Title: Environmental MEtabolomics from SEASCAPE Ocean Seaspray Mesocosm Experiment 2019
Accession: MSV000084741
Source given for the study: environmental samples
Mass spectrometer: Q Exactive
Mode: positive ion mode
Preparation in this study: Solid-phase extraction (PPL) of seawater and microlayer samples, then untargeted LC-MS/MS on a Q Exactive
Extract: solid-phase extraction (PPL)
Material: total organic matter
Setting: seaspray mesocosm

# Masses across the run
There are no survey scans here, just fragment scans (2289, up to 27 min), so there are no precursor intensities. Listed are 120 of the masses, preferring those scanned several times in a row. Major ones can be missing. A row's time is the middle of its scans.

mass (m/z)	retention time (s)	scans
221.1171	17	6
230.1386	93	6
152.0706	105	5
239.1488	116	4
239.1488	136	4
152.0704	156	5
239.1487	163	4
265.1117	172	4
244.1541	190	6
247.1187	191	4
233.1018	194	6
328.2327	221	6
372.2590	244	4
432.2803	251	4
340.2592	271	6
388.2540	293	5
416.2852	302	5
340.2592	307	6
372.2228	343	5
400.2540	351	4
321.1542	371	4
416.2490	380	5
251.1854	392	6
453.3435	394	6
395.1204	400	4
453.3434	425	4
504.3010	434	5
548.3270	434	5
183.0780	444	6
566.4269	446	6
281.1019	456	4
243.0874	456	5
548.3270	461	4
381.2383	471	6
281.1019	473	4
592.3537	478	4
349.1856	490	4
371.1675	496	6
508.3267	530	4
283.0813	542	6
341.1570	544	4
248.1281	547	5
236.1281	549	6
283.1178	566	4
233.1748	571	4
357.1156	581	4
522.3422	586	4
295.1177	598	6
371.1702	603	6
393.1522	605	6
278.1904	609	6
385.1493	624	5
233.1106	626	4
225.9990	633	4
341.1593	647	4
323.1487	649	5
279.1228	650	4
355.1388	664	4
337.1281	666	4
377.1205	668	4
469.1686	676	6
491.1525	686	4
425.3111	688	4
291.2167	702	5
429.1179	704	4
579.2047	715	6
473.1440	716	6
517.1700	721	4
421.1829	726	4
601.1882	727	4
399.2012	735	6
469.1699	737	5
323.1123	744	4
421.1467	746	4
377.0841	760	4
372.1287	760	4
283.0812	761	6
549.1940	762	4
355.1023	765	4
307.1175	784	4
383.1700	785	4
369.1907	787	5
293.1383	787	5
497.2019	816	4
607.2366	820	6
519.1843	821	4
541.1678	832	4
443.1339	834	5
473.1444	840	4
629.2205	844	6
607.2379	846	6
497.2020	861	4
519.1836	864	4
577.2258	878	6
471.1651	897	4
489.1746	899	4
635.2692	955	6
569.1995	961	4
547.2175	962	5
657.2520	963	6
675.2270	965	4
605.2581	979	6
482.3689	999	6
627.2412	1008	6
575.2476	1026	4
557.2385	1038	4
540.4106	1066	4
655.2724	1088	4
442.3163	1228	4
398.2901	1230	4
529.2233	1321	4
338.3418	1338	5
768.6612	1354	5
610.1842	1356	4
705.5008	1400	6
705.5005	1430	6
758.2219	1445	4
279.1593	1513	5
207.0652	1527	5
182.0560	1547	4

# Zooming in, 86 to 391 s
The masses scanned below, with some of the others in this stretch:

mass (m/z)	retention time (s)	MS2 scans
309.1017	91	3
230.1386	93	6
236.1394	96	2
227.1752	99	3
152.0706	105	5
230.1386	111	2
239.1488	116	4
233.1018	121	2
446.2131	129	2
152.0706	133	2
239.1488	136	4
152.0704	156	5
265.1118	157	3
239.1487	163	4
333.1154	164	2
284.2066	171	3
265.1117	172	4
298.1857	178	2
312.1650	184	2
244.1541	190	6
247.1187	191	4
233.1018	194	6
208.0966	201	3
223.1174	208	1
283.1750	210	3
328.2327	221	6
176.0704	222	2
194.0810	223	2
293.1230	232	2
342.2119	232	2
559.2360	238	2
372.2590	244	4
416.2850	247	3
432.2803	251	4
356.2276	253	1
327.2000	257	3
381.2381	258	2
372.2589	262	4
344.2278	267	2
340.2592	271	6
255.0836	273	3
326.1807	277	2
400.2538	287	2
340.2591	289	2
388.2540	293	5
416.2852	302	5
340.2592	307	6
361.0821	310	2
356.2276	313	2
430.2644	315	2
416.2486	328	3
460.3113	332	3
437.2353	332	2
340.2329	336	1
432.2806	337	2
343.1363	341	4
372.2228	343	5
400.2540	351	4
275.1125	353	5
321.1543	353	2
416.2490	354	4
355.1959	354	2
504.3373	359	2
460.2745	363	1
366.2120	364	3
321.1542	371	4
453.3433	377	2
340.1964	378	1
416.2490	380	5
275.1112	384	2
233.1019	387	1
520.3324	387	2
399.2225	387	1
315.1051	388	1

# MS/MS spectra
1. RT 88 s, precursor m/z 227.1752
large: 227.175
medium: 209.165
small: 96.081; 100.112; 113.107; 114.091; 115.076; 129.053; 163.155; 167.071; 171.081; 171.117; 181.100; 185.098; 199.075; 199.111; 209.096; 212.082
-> Composition C12H23N2O2+; not identified further. Confidence 0.99.
Peak assignments:
227.175: C12H23N2O2+ (precursor)
209.165: C12H21N2O+ (loss of H2O)
115.076: C6H11O2+
114.091: C6H12NO+
113.107: C6H13N2+
100.112: C6H14N+
96.081: C6H10N+

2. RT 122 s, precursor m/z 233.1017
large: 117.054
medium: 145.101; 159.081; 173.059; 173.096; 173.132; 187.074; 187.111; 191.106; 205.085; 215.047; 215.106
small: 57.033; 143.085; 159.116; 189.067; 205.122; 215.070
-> The ion at 117.054 would be the monomer if this is a proton-bound dimer. Fragments with one fitting formula: 117.054 C5H9O3+. Formula: undetermined. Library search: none.

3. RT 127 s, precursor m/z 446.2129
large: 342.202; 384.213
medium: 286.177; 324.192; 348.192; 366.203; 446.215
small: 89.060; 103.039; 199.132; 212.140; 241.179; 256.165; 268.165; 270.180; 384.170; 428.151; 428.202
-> Precursor loses H2O to 428.202, C6H8O6 to 270.180. Candidate ion formulas, none certain: C19H32N3O9+, score 0.77. If right, neutral C19H31N3O9, [M+H]+. Under C19H32N3O9+: fragment formulas: 428.202 C19H30N3O8+, 384.213 C18H30N3O6+, 366.203 C18H28N3O5+, 348.192 C18H26N3O4+, 342.202 C16H28N3O5+, 324.192 C16H26N3O4+, 270.180 C13H24N3O3+, 212.140 C10H18N3O2+. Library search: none.

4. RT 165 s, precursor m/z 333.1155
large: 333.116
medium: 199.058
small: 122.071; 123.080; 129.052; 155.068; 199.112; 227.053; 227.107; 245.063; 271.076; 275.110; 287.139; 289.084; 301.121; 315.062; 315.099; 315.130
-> C12H22NaO9+; most likely C12H22O9 as [M+Na]+. No structure assigned. Confidence 0.98.
Peak assignments:
333.116: C12H22NaO9+ (precursor)
275.110: C10H20NaO7+ (loss of C2H2O2)
245.063: C8H14NaO7+ (loss of C4H8O2)
227.053: C8H12NaO6+
199.058: C7H12NaO5+
155.068: C6H12NaO3+
129.052: C4H10NaO3+
Ranked candidates for C12H22O9 [M+Na]+:
bis[2-(2-hydroxyethoxy)ethyl] 2-hydroxybutanedioate, O=C(CC(O)C(=O)OCCOCCO)OCCOCCO 0.10
something else 0.90

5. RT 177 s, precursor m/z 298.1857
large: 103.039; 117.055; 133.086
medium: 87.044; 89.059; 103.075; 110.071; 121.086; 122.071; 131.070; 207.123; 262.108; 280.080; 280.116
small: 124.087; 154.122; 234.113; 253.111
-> C12H28NO7+; most likely C12H24O7 as [M+NH4]+. No structure assigned. Confidence 0.92.
Peak assignments:
207.123: C9H19O5+ (loss of C3H9NO2)
154.122: C9H16NO+
133.086: C6H13O3+
131.070: C6H11O3+
121.086: C5H13O3+
117.055: C5H9O3+
103.075: C5H11O2+
103.039: C4H7O3+
89.059: C4H9O2+
87.044: C4H7O2+
Ranked candidates for C12H24O7 [M+NH4]+:
CCOC(=O)COCCOCCOCCOCCO 0.18
something else 0.82

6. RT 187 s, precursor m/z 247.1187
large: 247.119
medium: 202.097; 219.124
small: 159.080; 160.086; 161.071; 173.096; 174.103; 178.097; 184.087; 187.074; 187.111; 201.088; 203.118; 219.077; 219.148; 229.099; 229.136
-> C12H15N4O2+; most likely C12H14N4O2 as [M+H]+. No structure assigned. Confidence 0.75.
Peak assignments:
247.119: C12H15N4O2+ (precursor)
219.124: C11H15N4O+ (loss of CO)
202.097: C11H12N3O+ (loss of CH3NO)
174.103: C10H12N3+ (loss of C2H3NO2)
161.071: C9H9N2O+ (loss of C3H6N2O)

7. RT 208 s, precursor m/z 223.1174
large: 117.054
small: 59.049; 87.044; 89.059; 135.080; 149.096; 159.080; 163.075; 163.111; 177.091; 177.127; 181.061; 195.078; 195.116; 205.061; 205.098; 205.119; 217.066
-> C9H19O6+; most likely C9H18O6 as [M+H]+. No structure assigned. Confidence 0.97. Likely class: Carboxylic acids and derivatives.
Peak assignments:
117.054: C5H9O3+
89.059: C4H9O2+
87.044: C4H7O2+
59.049: C3H7O+
Ranked candidates for C9H18O6 [M+H]+:
2-[2-(2-hydroxyethoxy)ethoxy]ethyl 2-methoxyacetate, COCC(=O)OCCOCCOCCO 0.18
methyl 2-[2-[2-(2-hydroxyethoxy)ethoxy]ethoxy]acetate, COC(=O)COCCOCCOCCO 0.11
something else 0.71

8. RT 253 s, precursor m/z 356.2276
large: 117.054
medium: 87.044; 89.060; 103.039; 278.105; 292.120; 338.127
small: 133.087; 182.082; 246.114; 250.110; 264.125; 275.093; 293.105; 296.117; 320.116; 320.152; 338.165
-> Fragments with one fitting formula: 117.054 C5H9O3+, 103.039 C4H7O3+, 89.060 C4H9O2+, 87.044 C4H7O2+. Commonly read as 89.060 (polyethylene glycol unit), though other structures fit. Formula: undetermined. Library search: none.

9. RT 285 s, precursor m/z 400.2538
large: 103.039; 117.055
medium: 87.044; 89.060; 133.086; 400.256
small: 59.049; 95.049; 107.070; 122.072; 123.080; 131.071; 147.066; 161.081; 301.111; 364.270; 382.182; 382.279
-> C17H38NO9+; most likely C17H34O9 as [M+NH4]+. No structure assigned. Confidence 0.95. Likely class: Carboxylic acids and derivatives.
Peak assignments:
400.256: C17H38NO9+ (precursor)
161.081: C7H13O4+
147.066: C6H11O4+
133.086: C6H13O3+
131.071: C6H11O3+
123.080: C8H11O+
122.072: C8H10O+•
117.055: C5H9O3+
107.070: C4H11O3+
103.039: C4H7O3+
95.049: C6H7O+
89.060: C4H9O2+
87.044: C4H7O2+
59.049: C3H7O+
Ranked candidates for C17H34O9 [M+NH4]+:
CCOCCOCCOCCOCCOCCOCCOCC(=O)OC 0.40
CCOC(=O)CCOCCOCCOCCOCCOCCOCCO 0.03
something else 0.57

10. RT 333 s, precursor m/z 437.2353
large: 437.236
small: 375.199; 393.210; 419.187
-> Nonaethylene glycol, OCCOCCOCCOCCOCCOCCOCCOCCOCCO; C18H38O10, [M+Na]+. No standard was run. Confidence 1.00.
Peak assignments:
437.236: C18H38NaO10+ (precursor)
393.210: C16H34NaO9+ (loss of C2H4O)
375.199: C16H32NaO8+ (loss of C2H6O2)
Ranked candidates for C18H38O10 [M+Na]+:
Nonaethylene glycol, OCCOCCOCCOCCOCCOCCOCCOCCOCCO 1.00
something else 0.00

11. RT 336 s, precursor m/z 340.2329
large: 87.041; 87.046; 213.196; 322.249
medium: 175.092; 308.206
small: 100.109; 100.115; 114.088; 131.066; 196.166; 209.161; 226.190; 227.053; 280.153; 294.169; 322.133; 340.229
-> Tentative composition C15H34NO7+. This ion alone may not settle the call. Some main peaks are unassigned, so the spectrum may be mixed.

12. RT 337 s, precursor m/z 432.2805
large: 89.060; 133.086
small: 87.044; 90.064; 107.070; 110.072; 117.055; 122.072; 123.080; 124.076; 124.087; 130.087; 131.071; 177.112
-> Comes out with scan 10, and the two masses fit one molecule, C18H38O10, as [M+Na]+ there and [M+NH4]+ here. [M+NH4]+ of C18H38O10, probably Nonaethylene glycol, OCCOCCOCCOCCOCCOCCOCCOCCOCCO. Confidence 0.84. Likely class: Organooxygen compounds.
Peak assignments:
177.112: C8H17O4+
133.086: C6H13O3+
107.070: C4H11O3+
89.060: C4H9O2+
87.044: C4H7O2+
Ranked candidates for C18H38O10 [M+NH4]+:
Nonaethylene glycol, OCCOCCOCCOCCOCCOCCOCCOCCOCCO 0.84
something else 0.16

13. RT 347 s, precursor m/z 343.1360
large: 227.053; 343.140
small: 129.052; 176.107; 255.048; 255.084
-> Candidate ion formulas, none certain: C14H24NaO8+, score 0.78. If right, neutral C14H24O8, [M+Na]+. Under C14H24NaO8+: assigned ions: 255.084 C10H16NaO6+, 227.053 C8H12NaO6+, 129.052 C4H10NaO3+. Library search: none.

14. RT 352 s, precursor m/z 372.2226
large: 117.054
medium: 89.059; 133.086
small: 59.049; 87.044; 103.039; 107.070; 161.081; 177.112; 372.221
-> [M+NH4]+ of C15H30O9, probably COC(=O)COCCOCCOCCOCCOCCOCCO. Confidence 0.73. Likely class: Carboxylic acids and derivatives.
Peak assignments:
372.221: C15H34NO9+ (precursor)
161.081: C7H13O4+
133.086: C6H13O3+
117.054: C5H9O3+
89.059: C4H9O2+
59.049: C3H7O+
Ranked candidates for C15H30O9 [M+NH4]+:
COC(=O)COCCOCCOCCOCCOCCOCCO 0.73
O=C(O)CCOCCOCCOCCOCCOCCOCCO 0.05
something else 0.22

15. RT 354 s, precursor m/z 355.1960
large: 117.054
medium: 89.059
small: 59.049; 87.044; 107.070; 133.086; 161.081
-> [M+H]+ of C15H30O9; best candidate, uncertain: COC(=O)COCCOCCOCCOCCOCCOCCO. Confidence 0.62. Likely class: Carboxylic acids and derivatives.
Peak assignments:
133.086: C6H13O3+
117.054: C5H9O3+
89.059: C4H9O2+
87.044: C4H7O2+
59.049: C3H7O+
Ranked candidates for C15H30O9 [M+H]+:
COC(=O)COCCOCCOCCOCCOCCOCCO 0.62
something else 0.38

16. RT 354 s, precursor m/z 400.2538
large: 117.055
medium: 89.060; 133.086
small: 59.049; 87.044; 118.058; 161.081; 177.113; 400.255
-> C17H38NO9+; most likely C17H34O9 as [M+NH4]+. No structure assigned. Confidence 0.87. Likely class: Carboxylic acids and derivatives.
Peak assignments:
400.255: C17H38NO9+ (precursor)
161.081: C7H13O4+
133.086: C6H13O3+
117.055: C5H9O3+
89.060: C4H9O2+
59.049: C3H7O+
Ranked candidates for C17H34O9 [M+NH4]+:
CCOCCOCCOCCOCCOCCOCCOCC(=O)OC 0.50
CCOC(=O)CCOCCOCCOCCOCCOCCOCCO 0.14
something else 0.36

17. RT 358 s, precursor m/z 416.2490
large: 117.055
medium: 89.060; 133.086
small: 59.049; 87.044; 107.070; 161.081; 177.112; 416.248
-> [M+NH4]+ of C17H34O10, probably COC(=O)COCCOCCOCCOCCOCCOCCOCCO. Confidence 0.70. Likely class: Carboxylic acids and derivatives.
Peak assignments:
416.248: C17H38NO10+ (precursor)
161.081: C7H13O4+
133.086: C6H13O3+
117.055: C5H9O3+
89.060: C4H9O2+
87.044: C4H7O2+
59.049: C3H7O+
Ranked candidates for C17H34O10 [M+NH4]+:
COC(=O)COCCOCCOCCOCCOCCOCCOCCO 0.70
O=C(O)CCOCCOCCOCCOCCOCCOCCOCCO 0.04
something else 0.26

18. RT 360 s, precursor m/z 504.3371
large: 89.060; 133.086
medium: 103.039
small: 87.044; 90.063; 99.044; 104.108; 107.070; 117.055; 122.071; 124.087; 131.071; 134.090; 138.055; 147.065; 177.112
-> C22H50NO11+; most likely C22H46O11 as [M+NH4]+. No structure assigned. Confidence 0.86. Likely class: Organooxygen compounds.
Peak assignments:
177.112: C8H17O4+
133.086: C6H13O3+
131.071: C6H11O3+
107.070: C4H11O3+
103.039: C4H7O3+
89.060: C4H9O2+
87.044: C4H7O2+
Ranked candidates for C22H46O11 [M+NH4]+:
CCOCCOCCOCCOCCOCCOCCOCCOCCOCCOCCO 0.10
OCCOCCOCCOCCOCCCCOCCOCCOCCOCCOCCO 0.07
something else 0.83

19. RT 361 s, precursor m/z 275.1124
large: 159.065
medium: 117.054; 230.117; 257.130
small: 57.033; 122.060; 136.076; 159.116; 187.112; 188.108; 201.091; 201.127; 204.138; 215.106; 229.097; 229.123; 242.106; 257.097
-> Tentative composition C12H19O7+. Confidence 0.61.
Peak assignments:
159.065: C7H11O4+
117.054: C5H9O3+
57.033: C3H5O+
Ranked candidates for C12H18O7 [M+H]+:
2,3-diacetyloxypropyl 4-oxopentanoate, CC(=O)CCC(=O)OCC(COC(C)=O)OC(C)=O 0.20
CC(=O)CCC(=O)OC(COC(C)=O)COC(C)=O (in silico) 0.09
something else 0.71

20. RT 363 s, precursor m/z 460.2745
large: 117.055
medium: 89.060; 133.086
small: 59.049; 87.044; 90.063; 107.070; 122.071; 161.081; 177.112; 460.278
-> [M+NH4]+ of C19H38O11, probably COC(=O)COCCOCCOCCOCCOCCOCCOCCOCCO. Confidence 0.73. Likely class: Carboxylic acids and derivatives.
Peak assignments:
460.278: C19H42NO11+ (precursor)
161.081: C7H13O4+
133.086: C6H13O3+
117.055: C5H9O3+
89.060: C4H9O2+
87.044: C4H7O2+
59.049: C3H7O+
Ranked candidates for C19H38O11 [M+NH4]+:
COC(=O)COCCOCCOCCOCCOCCOCCOCCOCCO 0.73
O=C(O)CCOCCOCCOCCOCCOCCOCCOCCOCCO 0.05
something else 0.22

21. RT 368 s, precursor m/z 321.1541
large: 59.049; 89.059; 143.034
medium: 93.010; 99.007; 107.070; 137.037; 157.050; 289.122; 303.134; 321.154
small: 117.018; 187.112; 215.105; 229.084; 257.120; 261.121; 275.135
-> C14H25O8+; most likely C14H24O8 as [M+H]+. No structure assigned. Confidence 0.92.
Peak assignments:
321.154: C14H25O8+ (precursor)
187.112: C13H15O+
157.050: C7H9O4+
143.034: C6H7O4+
117.018: C4H5O4+
107.070: C4H11O3+
99.007: C4H3O3+
89.059: C4H9O2+
59.049: C3H7O+
Ranked candidates for C14H24O8 [M+H]+:
bis[2-(2-methoxyethoxy)ethyl] (Z)-but-2-enedioate, COCCOCCOC(=O)C=CC(=O)OCCOCCOC 0.18
something else 0.82

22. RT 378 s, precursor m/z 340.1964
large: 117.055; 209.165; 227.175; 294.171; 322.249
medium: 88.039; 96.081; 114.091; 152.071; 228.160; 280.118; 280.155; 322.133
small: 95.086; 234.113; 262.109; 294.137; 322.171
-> Fragments with one fitting formula: 152.071 C8H10NO2+, 117.055 C5H9O3+, 114.091 C6H12NO+, 96.081 C6H10N+, 95.086 C7H11+, 88.039 C3H6NO2+. Formula: undetermined. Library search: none.

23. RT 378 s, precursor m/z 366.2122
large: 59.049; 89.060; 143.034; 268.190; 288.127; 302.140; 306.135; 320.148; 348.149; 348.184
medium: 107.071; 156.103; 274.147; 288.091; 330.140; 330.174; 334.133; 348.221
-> Tentative composition C16H32NO8+.

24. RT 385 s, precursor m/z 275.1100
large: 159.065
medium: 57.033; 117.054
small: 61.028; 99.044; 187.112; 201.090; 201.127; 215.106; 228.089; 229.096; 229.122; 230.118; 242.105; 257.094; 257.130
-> Fragments with one fitting formula: 117.054 C5H9O3+, 57.033 C3H5O+. Formula: undetermined. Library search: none.

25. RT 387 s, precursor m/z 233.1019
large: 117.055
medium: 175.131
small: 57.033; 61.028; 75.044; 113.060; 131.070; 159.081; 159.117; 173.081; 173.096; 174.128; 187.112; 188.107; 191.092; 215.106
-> Composition C10H17O6+; not identified further. Confidence 1.00.
Peak assignments:
191.092: C8H15O5+ (loss of C2H2O)
131.070: C6H11O3+
117.055: C5H9O3+
113.060: C6H9O2+
75.044: C3H7O2+
57.033: C3H5O+

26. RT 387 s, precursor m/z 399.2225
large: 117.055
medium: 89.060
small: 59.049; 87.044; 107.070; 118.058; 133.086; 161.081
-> [M+H]+ of C17H34O10; best candidate, uncertain: COC(=O)COCCOCCOCCOCCOCCOCCOCCO. Confidence 0.60. Likely class: Carboxylic acids and derivatives.
Peak assignments:
133.086: C6H13O3+
117.055: C5H9O3+
89.060: C4H9O2+
87.044: C4H7O2+
59.049: C3H7O+
Ranked candidates for C17H34O10 [M+H]+:
COC(=O)COCCOCCOCCOCCOCCOCCOCCO 0.60
O=C(O)CCOCCOCCOCCOCCOCCOCCOCCO 0.05
something else 0.35

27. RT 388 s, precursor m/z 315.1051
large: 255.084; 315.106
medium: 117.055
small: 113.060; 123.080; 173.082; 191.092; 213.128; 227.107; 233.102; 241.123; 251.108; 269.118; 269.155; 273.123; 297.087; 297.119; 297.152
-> Tentative composition C12H20NaO8+. The call may need more than this one scan. Confidence 0.66.
Peak assignments:
315.106: C12H20NaO8+ (precursor)
255.084: C10H16NaO6+ (loss of C2H4O2)
233.102: C10H17O6+ (loss of C2H3NaO2)
191.092: C8H15O5+
173.082: C8H13O4+
117.055: C5H9O3+
113.060: C6H9O2+
Ranked candidates for C12H20O8 [M+Na]+:
[3-(2,3-diacetyloxypropoxy)-2-hydroxypropyl] acetate, CC(=O)OCC(O)COCC(COC(C)=O)OC(C)=O 0.06
CC(=O)OCC(COCC(CO)OC(C)=O)OC(C)=O 0.04
[2-(2,3-diacetyloxypropoxy)-3-hydroxypropyl] acetate, CC(=O)OCC(CO)OCC(COC(C)=O)OC(C)=O 0.03
something else 0.87

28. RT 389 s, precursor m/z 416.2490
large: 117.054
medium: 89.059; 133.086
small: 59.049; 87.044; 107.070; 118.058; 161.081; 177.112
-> [M+NH4]+ of C17H34O10, probably COC(=O)COCCOCCOCCOCCOCCOCCOCCO. Confidence 0.70. Likely class: Carboxylic acids and derivatives.
Peak assignments:
161.081: C7H13O4+
133.086: C6H13O3+
117.054: C5H9O3+
89.059: C4H9O2+
59.049: C3H7O+
Ranked candidates for C17H34O10 [M+NH4]+:
COC(=O)COCCOCCOCCOCCOCCOCCOCCO 0.70
O=C(O)CCOCCOCCOCCOCCOCCOCCOCCO 0.04
something else 0.26

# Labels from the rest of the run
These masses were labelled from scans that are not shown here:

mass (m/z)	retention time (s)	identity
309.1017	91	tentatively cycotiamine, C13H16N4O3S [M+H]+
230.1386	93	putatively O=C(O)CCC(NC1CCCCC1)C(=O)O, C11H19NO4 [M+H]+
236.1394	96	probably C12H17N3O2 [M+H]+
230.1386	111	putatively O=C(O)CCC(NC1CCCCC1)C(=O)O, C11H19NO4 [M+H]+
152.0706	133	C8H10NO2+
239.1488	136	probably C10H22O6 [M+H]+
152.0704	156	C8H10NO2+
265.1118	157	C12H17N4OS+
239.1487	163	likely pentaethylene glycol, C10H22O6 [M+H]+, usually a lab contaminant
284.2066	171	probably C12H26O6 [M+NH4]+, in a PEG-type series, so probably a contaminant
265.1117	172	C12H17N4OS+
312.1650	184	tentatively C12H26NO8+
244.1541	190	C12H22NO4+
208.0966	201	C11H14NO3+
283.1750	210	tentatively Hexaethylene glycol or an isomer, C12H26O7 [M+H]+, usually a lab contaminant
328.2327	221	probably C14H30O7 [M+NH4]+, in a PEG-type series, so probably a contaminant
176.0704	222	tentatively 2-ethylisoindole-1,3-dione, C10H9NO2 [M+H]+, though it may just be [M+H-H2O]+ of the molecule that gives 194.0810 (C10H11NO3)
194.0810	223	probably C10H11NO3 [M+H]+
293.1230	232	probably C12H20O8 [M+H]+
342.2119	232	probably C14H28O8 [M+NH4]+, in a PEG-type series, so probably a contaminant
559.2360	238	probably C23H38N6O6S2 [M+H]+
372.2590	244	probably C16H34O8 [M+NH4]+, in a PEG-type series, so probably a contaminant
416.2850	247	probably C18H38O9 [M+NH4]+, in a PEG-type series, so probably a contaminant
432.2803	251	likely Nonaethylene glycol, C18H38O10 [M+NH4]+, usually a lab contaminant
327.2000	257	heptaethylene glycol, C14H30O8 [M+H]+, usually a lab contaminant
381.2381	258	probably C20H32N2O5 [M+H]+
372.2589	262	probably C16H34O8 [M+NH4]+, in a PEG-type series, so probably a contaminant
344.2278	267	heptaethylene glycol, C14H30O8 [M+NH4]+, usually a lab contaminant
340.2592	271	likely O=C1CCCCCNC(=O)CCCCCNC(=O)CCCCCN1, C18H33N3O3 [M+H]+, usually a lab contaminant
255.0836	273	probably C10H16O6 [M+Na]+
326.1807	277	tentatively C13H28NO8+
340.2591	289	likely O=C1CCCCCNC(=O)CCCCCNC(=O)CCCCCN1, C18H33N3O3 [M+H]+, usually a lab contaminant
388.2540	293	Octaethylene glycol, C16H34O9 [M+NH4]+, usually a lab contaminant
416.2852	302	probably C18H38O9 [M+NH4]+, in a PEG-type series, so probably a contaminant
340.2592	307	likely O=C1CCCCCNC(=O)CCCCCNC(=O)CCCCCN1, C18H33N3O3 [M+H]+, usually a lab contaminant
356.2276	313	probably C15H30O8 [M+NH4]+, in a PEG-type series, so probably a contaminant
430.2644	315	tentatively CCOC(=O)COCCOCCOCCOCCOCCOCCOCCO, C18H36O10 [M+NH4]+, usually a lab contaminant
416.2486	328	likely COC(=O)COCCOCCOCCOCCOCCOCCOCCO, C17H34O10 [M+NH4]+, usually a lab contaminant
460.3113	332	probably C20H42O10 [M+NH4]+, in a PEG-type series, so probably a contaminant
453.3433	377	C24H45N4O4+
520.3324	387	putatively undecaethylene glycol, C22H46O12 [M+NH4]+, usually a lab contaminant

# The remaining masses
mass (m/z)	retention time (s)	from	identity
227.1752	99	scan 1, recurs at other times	C12H23N2O2+ (perhaps background, or a peak's tail)
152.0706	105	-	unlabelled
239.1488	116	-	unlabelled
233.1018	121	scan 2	unlabelled
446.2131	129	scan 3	unlabelled
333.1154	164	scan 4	probably C12H22O9 [M+Na]+
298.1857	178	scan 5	probably C12H24O7 [M+NH4]+, in a PEG-type series, so probably a contaminant
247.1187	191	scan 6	probably C12H14N4O2 [M+H]+
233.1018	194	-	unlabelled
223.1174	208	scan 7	probably C9H18O6 [M+H]+
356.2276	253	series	probably a PEG-type polymer or detergent, in a series with steps of C2H4O
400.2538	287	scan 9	probably C17H34O9 [M+NH4]+, in a PEG-type series, so probably a contaminant
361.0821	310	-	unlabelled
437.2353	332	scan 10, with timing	probably [M+Na]+ of the molecule that gives 432.2806 (likely Nonaethylene glycol), usually a lab contaminant
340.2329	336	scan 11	tentatively C15H34NO7+ (the spectrum may be mixed)
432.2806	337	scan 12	likely Nonaethylene glycol, C18H38O10 [M+NH4]+, usually a lab contaminant
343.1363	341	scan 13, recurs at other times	unlabelled (perhaps background, or a peak's tail)
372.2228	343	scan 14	likely COC(=O)COCCOCCOCCOCCOCCOCCO, C15H30O9 [M+NH4]+, usually a lab contaminant
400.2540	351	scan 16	probably C17H34O9 [M+NH4]+, in a PEG-type series, so probably a contaminant
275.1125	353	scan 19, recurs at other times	tentatively C12H19O7+ (perhaps background, or a peak's tail)
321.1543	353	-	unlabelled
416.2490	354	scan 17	likely COC(=O)COCCOCCOCCOCCOCCOCCOCCO, C17H34O10 [M+NH4]+, usually a lab contaminant
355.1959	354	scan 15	tentatively COC(=O)COCCOCCOCCOCCOCCOCCO, C15H30O9 [M+H]+, usually a lab contaminant
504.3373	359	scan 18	probably C22H46O11 [M+NH4]+, in a PEG-type series, so probably a contaminant
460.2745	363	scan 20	likely COC(=O)COCCOCCOCCOCCOCCOCCOCCOCCO, C19H38O11 [M+NH4]+, usually a lab contaminant
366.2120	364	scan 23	tentatively C16H32NO8+
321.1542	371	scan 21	probably C14H24O8 [M+H]+
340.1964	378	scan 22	unlabelled
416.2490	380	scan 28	likely COC(=O)COCCOCCOCCOCCOCCOCCOCCO, C17H34O10 [M+NH4]+, usually a lab contaminant
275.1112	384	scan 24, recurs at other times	unlabelled (perhaps background, or a peak's tail)
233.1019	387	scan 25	C10H17O6+
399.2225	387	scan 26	tentatively COC(=O)COCCOCCOCCOCCOCCOCCOCCO, C17H34O10 [M+H]+, usually a lab contaminant
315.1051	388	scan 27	tentatively C12H20NaO8+

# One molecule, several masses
- At 337 s, 2 masses probably come from one molecule, likely Nonaethylene glycol (C18H38O10), usually a lab contaminant: 432.2806 [M+NH4]+ and 437.2353 [M+Na]+.